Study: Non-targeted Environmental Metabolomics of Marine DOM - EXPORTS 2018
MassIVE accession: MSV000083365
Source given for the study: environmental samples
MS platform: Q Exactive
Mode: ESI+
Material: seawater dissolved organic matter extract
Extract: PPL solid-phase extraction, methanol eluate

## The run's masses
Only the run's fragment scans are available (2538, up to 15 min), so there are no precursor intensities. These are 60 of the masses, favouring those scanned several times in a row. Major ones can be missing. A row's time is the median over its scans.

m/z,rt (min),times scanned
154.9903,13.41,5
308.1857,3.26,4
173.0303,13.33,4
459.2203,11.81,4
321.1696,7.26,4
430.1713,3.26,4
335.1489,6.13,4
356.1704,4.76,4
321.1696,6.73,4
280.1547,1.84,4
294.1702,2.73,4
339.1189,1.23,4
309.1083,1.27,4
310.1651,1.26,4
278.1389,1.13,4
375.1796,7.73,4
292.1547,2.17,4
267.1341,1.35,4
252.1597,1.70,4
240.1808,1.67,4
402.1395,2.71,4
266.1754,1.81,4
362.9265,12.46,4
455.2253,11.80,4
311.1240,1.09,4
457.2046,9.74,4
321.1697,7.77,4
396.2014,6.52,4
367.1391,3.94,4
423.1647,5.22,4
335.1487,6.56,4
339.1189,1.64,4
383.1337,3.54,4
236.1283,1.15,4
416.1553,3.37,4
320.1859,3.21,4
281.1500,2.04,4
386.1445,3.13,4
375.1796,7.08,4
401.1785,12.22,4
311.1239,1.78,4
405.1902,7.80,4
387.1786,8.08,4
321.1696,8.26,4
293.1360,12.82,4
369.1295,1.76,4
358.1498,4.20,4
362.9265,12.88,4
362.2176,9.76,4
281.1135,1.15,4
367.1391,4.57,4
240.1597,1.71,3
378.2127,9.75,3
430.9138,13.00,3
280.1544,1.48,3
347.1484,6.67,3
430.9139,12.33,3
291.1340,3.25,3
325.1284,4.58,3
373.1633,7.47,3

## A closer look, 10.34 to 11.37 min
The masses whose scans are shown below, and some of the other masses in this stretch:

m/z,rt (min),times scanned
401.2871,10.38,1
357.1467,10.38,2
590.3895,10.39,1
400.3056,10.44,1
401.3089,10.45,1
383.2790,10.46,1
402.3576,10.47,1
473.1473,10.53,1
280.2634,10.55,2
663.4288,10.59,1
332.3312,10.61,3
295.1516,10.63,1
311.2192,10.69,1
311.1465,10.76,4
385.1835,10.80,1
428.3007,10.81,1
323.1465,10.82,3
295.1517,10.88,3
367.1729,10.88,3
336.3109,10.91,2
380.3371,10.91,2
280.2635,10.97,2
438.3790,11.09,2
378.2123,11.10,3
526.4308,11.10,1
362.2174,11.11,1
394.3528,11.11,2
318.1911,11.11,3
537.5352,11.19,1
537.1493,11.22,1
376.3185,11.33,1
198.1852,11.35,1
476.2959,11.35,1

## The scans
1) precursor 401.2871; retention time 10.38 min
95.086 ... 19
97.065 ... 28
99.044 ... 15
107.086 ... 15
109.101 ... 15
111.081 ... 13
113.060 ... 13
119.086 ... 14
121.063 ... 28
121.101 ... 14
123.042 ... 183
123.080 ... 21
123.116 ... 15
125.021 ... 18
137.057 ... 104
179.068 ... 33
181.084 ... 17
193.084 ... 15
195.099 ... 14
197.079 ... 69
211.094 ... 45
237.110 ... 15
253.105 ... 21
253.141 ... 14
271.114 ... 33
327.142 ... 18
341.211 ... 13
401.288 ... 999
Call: Formula candidates: C20H42NaO6+ 0.09. Low-mass fragments fit 123.116 C9H15+, 121.101 C9H13+, 119.086 C9H11+, 113.060 C6H9O2+, 111.081 C7H11O+, 109.101 C8H13+, 107.086 C8H11+, 99.044 C5H7O2+, 97.065 C6H9O+, 95.086 C7H11+.

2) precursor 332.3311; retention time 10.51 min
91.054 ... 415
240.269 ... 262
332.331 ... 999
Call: [M]+ of C23H42N: Benzyl-dimethyl-tetradecylammonium, CCCCCCCCCCCCCC[N+](C)(C)Cc1ccccc1, or an isomer much like it. (p = 0.99).
Peaks: 332.331 C23H42N+ precursor; 240.269 C16H34N+ (loss of C7H8); 91.054 C7H7+

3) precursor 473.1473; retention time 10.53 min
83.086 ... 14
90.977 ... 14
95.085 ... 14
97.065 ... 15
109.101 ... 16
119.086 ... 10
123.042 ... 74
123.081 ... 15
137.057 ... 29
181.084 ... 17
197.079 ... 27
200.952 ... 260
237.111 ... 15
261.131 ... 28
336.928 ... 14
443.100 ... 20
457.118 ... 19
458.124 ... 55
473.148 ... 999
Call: Low-mass fragments fit 109.101 C8H13+, 97.065 C6H9O+, 95.085 C7H11+, 83.086 C6H11+.

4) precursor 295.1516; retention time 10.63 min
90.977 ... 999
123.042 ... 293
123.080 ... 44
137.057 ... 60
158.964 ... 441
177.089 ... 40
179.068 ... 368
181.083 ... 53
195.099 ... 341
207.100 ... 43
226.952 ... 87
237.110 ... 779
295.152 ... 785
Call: Tentative composition C14H24NaO5+. (p = 0.58).
Peaks: 295.152 C14H24NaO5+ precursor; 237.110 C11H18NaO4+ (loss of C3H6O); 207.100 C10H16NaO3+ (loss of C4H8O2); 195.099 C9H16NaO3+; 181.083 C8H14NaO3+; 179.068 C8H12NaO3+; 177.089 C9H14NaO2+; 137.057 C6H10NaO2+; 123.042 C5H8NaO2+

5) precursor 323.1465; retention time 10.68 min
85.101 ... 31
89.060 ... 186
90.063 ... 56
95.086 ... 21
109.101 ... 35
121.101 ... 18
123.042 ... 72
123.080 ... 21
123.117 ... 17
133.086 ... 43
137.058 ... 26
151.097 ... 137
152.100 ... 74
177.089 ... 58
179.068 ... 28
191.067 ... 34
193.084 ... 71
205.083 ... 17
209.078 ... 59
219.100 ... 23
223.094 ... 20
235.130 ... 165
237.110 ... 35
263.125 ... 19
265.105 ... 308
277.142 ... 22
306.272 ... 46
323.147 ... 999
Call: Likely formula C15H24O6 ([M+Na]+, ion C15H24NaO6+). (p = 0.82).
Peaks: 323.147 C15H24NaO6+ precursor; 277.142 C14H22NaO4+ (loss of CH2O2); 265.105 C12H18NaO5+ (loss of C3H6O); 263.125 C13H20NaO4+ (loss of C2H4O2); 237.110 C11H18NaO4+ (loss of C4H6O2); 235.130 C12H20NaO3+ (loss of C3H4O3); 223.094 C10H16NaO4+; 209.078 C9H14NaO4+; 205.083 C10H14NaO3+; 193.084 C9H14NaO3+; 191.067 C9H12NaO3+; 179.068 C8H12NaO3+; 177.089 C9H14NaO2+; 151.097 C6H15O4+; 137.058 C6H10NaO2+; 133.086 C6H13O3+; 123.117 C9H15+; 123.042 C5H8NaO2+; 121.101 C9H13+; 109.101 C8H13+; 95.086 C7H11+; 89.060 C4H9O2+; 85.101 C6H13+

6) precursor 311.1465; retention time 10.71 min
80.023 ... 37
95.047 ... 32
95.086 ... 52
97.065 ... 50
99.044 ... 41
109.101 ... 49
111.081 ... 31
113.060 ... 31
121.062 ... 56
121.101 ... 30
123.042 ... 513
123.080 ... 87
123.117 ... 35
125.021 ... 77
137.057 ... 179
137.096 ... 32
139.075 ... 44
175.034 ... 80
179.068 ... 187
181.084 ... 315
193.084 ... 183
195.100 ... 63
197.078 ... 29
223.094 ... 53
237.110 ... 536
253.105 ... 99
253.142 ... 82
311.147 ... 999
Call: Likely formula C14H24O6 ([M+Na]+, ion C14H24NaO6+). (p = 0.87).
Peaks: 311.147 C14H24NaO6+ precursor; 253.105 C11H18NaO5+ (loss of C3H6O); 237.110 C11H18NaO4+ (loss of C3H6O2); 223.094 C10H16NaO4+ (loss of C4H8O2); 197.078 C8H14NaO4+; 195.100 C9H16NaO3+; 193.084 C9H14NaO3+; 181.084 C8H14NaO3+; 179.068 C8H12NaO3+; 139.075 C8H11O2+; 137.096 C9H13O+; 137.057 C6H10NaO2+; 125.021 C4H6NaO3+; 123.117 C9H15+; 123.042 C5H8NaO2+; 121.101 C9H13+; 121.062 C6H10NaO+; 113.060 C6H9O2+; 111.081 C7H11O+; 109.101 C8H13+; 99.044 C5H7O2+; 97.065 C6H9O+; 95.086 C7H11+; 95.047 C4H8NaO+

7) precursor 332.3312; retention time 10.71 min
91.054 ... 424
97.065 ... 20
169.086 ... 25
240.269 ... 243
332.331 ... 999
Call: Likely Benzyl-dimethyl-tetradecylammonium, CCCCCCCCCCCCCC[N+](C)(C)Cc1ccccc1 or a close isomer (C23H42N, [M]+). (p = 0.79). Likely class: Benzene and substituted derivatives.
Peaks: 332.331 C23H42N+ precursor; 240.269 C16H34N+ (loss of C7H8); 91.054 C7H7+

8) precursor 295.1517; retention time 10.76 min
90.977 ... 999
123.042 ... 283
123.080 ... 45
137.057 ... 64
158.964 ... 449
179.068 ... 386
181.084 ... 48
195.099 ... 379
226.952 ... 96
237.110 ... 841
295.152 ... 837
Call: Tentative composition C14H24NaO5+. (p = 0.58).
Peaks: 295.152 C14H24NaO5+ precursor; 237.110 C11H18NaO4+ (loss of C3H6O); 195.099 C9H16NaO3+; 181.084 C8H14NaO3+; 179.068 C8H12NaO3+; 137.057 C6H10NaO2+; 123.042 C5H8NaO2+

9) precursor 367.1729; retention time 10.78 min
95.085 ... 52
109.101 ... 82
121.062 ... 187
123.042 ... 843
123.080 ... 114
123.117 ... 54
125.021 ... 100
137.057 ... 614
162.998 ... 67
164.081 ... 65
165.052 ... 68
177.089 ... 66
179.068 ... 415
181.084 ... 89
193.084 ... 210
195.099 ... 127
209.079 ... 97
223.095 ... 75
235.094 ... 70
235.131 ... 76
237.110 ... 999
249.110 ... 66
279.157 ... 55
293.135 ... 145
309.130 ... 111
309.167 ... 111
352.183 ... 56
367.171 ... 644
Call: Likely formula C17H28O7 ([M+Na]+, ion C17H28NaO7+). (p = 0.84).
Peaks: 367.171 C17H28NaO7+ precursor; 309.167 C15H26NaO5+ (loss of C2H2O2); 309.130 C14H22NaO6+ (loss of C3H6O); 293.135 C14H22NaO5+ (loss of C3H6O2); 279.157 C14H24NaO4+ (loss of C3H4O3); 249.110 C12H18NaO4+; 237.110 C11H18NaO4+; 235.131 C12H20NaO3+; 235.094 C11H16NaO4+; 223.095 C10H16NaO4+; 209.079 C9H14NaO4+; 195.099 C9H16NaO3+; 193.084 C9H14NaO3+; 181.084 C8H14NaO3+; 179.068 C8H12NaO3+; 177.089 C9H14NaO2+; 165.052 C7H10NaO3+; 137.057 C6H10NaO2+; 125.021 C4H6NaO3+; 123.117 C9H15+; 123.042 C5H8NaO2+; 121.062 C6H10NaO+; 109.101 C8H13+; 95.085 C7H11+

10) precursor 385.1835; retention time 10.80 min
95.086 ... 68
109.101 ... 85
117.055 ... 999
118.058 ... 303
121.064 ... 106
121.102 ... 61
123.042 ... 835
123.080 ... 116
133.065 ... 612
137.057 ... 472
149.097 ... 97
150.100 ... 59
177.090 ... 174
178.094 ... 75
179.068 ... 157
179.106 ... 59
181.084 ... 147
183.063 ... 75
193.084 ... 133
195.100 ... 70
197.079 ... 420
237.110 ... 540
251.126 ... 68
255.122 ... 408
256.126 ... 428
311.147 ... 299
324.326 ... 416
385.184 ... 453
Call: Likely formula C17H30O8 ([M+Na]+, ion C17H30NaO8+). (p = 0.82).
Peaks: 385.184 C17H30NaO8+ precursor; 311.147 C14H24NaO6+ (loss of C3H6O2); 255.122 C13H19O5+; 251.126 C12H20NaO4+; 237.110 C11H18NaO4+; 197.079 C8H14NaO4+; 193.084 C9H14NaO3+; 183.063 C7H12NaO4+; 181.084 C8H14NaO3+; 179.068 C8H12NaO3+; 177.090 C11H13O2+; 149.097 C10H13O+; 137.057 C6H10NaO2+; 133.065 C9H9O+; 123.042 C5H8NaO2+; 121.102 C9H13+; 117.055 C5H9O3+; 109.101 C8H13+; 95.086 C7H11+

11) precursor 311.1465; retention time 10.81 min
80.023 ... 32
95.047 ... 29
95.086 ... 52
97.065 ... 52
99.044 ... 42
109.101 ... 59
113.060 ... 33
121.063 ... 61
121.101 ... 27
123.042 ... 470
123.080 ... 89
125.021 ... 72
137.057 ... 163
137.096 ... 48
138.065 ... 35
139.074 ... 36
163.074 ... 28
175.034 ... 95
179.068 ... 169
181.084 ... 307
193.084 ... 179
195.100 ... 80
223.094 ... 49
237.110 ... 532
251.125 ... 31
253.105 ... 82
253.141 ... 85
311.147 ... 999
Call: Likely formula C14H24O6 ([M+Na]+, ion C14H24NaO6+). (p = 0.87).
Peaks: 311.147 C14H24NaO6+ precursor; 253.141 C12H22NaO4+ (loss of C2H2O2); 253.105 C11H18NaO5+ (loss of C3H6O); 251.125 C12H20NaO4+ (loss of C2H4O2); 237.110 C11H18NaO4+ (loss of C3H6O2); 223.094 C10H16NaO4+ (loss of C4H8O2); 195.100 C9H16NaO3+; 193.084 C9H14NaO3+; 181.084 C8H14NaO3+; 179.068 C8H12NaO3+; 163.074 C8H12NaO2+; 137.096 C9H13O+; 137.057 C6H10NaO2+; 125.021 C4H6NaO3+; 123.042 C5H8NaO2+; 121.101 C9H13+; 121.063 C6H10NaO+; 113.060 C6H9O2+; 109.101 C8H13+; 99.044 C5H7O2+; 97.065 C6H9O+; 95.086 C7H11+; 95.047 C4H8NaO+

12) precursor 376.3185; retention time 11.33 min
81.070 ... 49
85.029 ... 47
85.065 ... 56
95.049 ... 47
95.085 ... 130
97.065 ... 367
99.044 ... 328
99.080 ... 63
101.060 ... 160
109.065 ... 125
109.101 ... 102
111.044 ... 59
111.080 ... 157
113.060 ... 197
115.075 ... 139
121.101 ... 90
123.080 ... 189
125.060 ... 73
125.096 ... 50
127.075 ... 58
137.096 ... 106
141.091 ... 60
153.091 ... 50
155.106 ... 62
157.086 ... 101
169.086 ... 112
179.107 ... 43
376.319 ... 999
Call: Low-mass fragments fit 157.086 C8H13O3+, 153.091 C9H13O2+, 141.091 C8H13O2+, 137.096 C9H13O+, 127.075 C7H11O2+, 125.096 C8H13O+, 125.060 C7H9O2+, 121.101 C9H13+, 115.075 C6H11O2+, 113.060 C6H9O2+, 111.080 C7H11O+, 111.044 C6H7O2+, 109.101 C8H13+, 109.065 C7H9O+, 101.060 C5H9O2+, 99.080 C6H11O+, 99.044 C5H7O2+, 97.065 C6H9O+, 95.085 C7H11+, 95.049 C6H7O+, 85.065 C5H9O+, 85.029 C4H5O2+, 81.070 C6H9+.

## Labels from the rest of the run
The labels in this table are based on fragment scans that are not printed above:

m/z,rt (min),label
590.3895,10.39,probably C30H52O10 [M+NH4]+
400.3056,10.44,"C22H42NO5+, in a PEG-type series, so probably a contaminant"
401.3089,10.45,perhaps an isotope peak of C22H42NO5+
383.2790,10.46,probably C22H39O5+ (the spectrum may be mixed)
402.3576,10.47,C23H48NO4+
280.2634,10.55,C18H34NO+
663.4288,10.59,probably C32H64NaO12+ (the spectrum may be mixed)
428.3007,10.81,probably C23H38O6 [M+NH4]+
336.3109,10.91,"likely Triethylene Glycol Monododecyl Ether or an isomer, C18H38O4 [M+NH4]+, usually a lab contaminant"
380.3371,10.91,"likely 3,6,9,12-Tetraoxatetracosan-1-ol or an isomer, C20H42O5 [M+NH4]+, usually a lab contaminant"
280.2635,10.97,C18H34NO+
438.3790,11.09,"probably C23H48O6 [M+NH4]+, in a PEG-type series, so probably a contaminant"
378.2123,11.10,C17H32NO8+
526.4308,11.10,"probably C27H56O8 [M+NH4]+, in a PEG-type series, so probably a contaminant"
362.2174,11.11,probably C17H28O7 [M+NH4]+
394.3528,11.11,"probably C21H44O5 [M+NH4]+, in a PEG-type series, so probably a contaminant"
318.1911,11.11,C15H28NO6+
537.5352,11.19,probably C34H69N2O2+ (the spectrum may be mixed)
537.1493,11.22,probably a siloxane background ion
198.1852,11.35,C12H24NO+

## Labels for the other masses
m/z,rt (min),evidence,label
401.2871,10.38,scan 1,unknown
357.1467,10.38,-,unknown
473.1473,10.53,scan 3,unknown
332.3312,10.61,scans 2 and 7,"Benzyl-dimethyl-tetradecylammonium or an isomer, C23H42N [M]+, usually a lab contaminant"
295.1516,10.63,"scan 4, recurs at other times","tentatively C14H24NaO5+ (perhaps background, or a peak's tail)"
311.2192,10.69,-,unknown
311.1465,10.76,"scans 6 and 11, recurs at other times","probably C14H24O6 [M+Na]+ (perhaps background, or a peak's tail)"
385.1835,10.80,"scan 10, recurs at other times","probably C17H30O8 [M+Na]+ (perhaps background, or a peak's tail)"
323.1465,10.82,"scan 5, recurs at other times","probably C15H24O6 [M+Na]+ (perhaps background, or a peak's tail)"
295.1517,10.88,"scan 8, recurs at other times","tentatively C14H24NaO5+ (perhaps background, or a peak's tail)"
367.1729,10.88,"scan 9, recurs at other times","probably C17H28O7 [M+Na]+ (perhaps background, or a peak's tail)"
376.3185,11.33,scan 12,unknown
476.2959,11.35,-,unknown